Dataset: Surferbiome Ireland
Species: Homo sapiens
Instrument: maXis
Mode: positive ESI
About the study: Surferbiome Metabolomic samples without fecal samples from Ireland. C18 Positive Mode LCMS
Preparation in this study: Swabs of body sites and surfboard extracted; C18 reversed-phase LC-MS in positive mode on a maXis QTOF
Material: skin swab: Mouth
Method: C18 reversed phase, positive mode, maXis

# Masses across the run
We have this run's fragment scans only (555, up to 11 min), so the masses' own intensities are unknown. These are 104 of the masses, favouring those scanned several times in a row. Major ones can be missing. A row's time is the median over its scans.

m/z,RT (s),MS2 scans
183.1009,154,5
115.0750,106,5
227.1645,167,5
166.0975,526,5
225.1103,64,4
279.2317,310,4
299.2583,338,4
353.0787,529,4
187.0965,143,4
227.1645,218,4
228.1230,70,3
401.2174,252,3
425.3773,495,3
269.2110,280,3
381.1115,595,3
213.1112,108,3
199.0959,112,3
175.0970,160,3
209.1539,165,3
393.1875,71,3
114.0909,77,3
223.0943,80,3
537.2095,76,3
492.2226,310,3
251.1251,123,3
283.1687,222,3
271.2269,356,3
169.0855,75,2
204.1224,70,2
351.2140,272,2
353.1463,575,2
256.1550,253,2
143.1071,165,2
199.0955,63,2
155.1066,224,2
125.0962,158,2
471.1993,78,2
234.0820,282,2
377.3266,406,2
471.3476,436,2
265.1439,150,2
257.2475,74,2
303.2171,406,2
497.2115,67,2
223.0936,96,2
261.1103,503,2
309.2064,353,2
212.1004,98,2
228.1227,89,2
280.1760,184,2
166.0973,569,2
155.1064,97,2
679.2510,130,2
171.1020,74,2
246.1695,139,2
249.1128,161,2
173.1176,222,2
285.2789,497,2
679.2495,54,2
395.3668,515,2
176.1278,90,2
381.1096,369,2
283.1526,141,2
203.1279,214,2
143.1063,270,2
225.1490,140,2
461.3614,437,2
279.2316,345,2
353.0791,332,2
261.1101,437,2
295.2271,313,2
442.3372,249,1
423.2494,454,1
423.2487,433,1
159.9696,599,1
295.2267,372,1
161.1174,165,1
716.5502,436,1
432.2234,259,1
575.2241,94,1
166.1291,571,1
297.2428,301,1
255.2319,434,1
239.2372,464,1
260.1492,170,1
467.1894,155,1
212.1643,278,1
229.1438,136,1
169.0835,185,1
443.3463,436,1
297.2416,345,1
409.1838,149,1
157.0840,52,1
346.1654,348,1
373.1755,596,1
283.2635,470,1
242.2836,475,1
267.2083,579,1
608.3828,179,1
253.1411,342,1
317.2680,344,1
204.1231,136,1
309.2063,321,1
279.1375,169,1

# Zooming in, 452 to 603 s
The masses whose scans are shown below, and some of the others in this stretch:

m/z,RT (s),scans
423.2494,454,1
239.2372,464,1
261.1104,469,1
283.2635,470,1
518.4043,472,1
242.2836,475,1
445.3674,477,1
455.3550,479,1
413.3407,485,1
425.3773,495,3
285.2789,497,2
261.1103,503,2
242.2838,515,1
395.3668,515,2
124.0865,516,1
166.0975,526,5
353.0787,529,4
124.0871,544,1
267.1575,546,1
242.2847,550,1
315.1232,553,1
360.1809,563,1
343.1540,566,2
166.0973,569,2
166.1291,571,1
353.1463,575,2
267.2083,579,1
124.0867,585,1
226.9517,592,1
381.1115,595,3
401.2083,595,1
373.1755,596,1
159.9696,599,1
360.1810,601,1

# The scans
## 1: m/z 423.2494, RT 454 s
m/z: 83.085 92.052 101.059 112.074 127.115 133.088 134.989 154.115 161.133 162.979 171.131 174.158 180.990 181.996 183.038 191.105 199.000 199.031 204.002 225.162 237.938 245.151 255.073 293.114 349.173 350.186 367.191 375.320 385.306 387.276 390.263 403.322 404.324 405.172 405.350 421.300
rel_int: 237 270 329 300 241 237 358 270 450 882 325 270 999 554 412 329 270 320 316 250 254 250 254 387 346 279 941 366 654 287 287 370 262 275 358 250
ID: By mass alone: 161.133 C12H17+, 83.085 C6H11+.

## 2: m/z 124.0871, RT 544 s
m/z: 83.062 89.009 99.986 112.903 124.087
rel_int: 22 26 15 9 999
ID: Composition C6H10N3+; not identified further. A better scan would help confirm this.

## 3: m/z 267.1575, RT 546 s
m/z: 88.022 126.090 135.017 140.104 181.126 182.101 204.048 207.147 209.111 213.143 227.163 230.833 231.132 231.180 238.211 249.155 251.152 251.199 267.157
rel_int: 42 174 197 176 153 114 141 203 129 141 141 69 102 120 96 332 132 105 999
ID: Best ion formula, uncertain: C13H24NaO4+. A better scan would help confirm this. Much of the strong signal is not assigned to this ion.

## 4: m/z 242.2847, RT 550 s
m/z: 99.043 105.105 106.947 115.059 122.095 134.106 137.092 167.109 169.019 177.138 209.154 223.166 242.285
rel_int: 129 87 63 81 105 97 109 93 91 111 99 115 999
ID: Best ion formula, uncertain: C16H36N+.

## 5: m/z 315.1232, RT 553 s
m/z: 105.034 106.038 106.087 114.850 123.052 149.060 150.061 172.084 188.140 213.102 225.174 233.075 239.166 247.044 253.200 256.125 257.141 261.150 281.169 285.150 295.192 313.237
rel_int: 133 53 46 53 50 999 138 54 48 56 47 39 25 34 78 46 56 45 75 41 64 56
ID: C18H19O5+; most likely C18H18O5 as [M+H]+. No structure assigned. A better scan would help confirm this. Confidence 0.83.
Possible structures for C18H18O5 [M+H]+ (probability): Diethylene glycol dibenzoate, O=C(OCCOCCOC(=O)c1ccccc1)c1ccccc1: 0.25; other: 0.75

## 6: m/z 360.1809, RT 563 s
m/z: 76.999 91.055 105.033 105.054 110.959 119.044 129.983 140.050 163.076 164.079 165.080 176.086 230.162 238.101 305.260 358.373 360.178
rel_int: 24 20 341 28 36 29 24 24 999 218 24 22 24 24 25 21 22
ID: Best ion formula, uncertain: C20H26NO5+. A better scan would help confirm this. Confidence 0.77.

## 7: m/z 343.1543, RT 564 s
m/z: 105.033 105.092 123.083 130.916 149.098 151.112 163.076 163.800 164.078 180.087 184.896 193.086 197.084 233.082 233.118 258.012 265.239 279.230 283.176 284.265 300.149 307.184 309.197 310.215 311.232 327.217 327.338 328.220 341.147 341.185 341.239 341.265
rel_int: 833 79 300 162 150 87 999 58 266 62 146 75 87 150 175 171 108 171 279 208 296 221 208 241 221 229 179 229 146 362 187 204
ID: Likely Di(propylene glycol) dibenzoate, CC(COCC(C)OC(=O)c1ccccc1)OC(=O)c1ccccc1 or a close isomer (C20H22O5, [M+H]+). Much of the strong signal is not assigned to this ion.

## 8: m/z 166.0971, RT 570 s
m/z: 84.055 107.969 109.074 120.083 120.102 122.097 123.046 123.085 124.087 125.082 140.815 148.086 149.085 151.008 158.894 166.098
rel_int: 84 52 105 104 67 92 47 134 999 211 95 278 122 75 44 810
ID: C8H12N3O+; most likely C8H11N3O as [M+H]+. No structure assigned. Confidence 0.89.
Possible structures for C8H11N3O [M+H]+ (probability): N-(4,6-dimethylpyrimidin-2-yl)acetamide, CC(=O)Nc1nc(C)cc(C)n1: 0.26; N-(2,4-diaminophenyl)acetamide, CC(=O)Nc1ccc(N)cc1N: 0.05; other: 0.69

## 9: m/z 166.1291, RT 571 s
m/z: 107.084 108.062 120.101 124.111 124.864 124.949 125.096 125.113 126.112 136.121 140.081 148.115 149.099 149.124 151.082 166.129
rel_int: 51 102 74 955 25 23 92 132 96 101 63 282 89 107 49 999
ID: By mass alone: 120.101 C5H14NO2+.

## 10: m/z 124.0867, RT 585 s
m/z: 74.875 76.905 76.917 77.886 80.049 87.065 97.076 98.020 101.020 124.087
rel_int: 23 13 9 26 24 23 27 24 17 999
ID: Best ion formula, uncertain: C6H10N3+. A better scan would help confirm this.

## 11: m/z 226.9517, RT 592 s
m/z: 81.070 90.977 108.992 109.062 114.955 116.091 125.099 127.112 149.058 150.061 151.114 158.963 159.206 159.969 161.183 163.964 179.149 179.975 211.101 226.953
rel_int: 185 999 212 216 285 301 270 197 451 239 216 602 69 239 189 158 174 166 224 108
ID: Reads as salt cluster ion. A better scan would help confirm this. Confidence 0.95.

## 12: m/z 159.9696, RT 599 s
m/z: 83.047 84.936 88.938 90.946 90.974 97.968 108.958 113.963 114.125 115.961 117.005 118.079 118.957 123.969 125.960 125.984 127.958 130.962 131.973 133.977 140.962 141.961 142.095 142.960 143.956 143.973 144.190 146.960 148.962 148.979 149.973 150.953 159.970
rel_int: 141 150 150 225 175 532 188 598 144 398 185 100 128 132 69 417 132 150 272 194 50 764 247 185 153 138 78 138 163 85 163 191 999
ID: Best ion formula, uncertain: C4H2NO4S+. The call may need more than this one scan.

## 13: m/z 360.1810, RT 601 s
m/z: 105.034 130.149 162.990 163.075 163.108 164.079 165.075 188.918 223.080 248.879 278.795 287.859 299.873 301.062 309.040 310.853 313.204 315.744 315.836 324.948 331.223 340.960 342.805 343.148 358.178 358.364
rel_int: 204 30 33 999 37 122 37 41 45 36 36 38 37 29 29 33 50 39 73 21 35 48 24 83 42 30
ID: Best ion formula, uncertain: C20H26NO5+. A better scan would help confirm this. Confidence 0.80.

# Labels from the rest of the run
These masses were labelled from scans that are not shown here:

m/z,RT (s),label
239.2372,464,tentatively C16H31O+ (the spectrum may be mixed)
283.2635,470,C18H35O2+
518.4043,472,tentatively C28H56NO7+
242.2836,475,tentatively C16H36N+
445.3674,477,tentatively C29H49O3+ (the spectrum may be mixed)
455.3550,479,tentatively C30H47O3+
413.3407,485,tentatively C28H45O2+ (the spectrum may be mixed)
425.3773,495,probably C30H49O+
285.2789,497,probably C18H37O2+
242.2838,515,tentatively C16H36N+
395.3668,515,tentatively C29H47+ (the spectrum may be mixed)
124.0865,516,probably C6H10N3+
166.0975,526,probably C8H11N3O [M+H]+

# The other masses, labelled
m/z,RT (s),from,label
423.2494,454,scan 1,unknown
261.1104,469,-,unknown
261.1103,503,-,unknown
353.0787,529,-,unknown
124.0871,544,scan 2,probably C6H10N3+
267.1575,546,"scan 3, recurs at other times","tentatively C13H24NaO4+ (the spectrum may be mixed) (perhaps background, or a peak's tail)"
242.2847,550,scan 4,tentatively C16H36N+
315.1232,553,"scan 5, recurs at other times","probably C18H18O5 [M+H]+ (perhaps background, or a peak's tail)"
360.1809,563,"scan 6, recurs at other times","tentatively C20H26NO5+ (perhaps background, or a peak's tail)"
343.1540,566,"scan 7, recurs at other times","likely Di(propylene glycol) dibenzoate or an isomer, C20H22O5 [M+H]+ (the spectrum may be mixed), usually a lab contaminant (perhaps background, or a peak's tail)"
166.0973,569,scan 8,probably C8H11N3O [M+H]+
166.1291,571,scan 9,unknown
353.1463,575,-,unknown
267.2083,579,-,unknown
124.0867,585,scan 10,tentatively C6H10N3+
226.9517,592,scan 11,probably a salt cluster ion
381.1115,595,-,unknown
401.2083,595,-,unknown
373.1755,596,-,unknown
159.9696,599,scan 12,tentatively C4H2NO4S+
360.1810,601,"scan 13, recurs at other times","tentatively C20H26NO5+ (perhaps background, or a peak's tail)"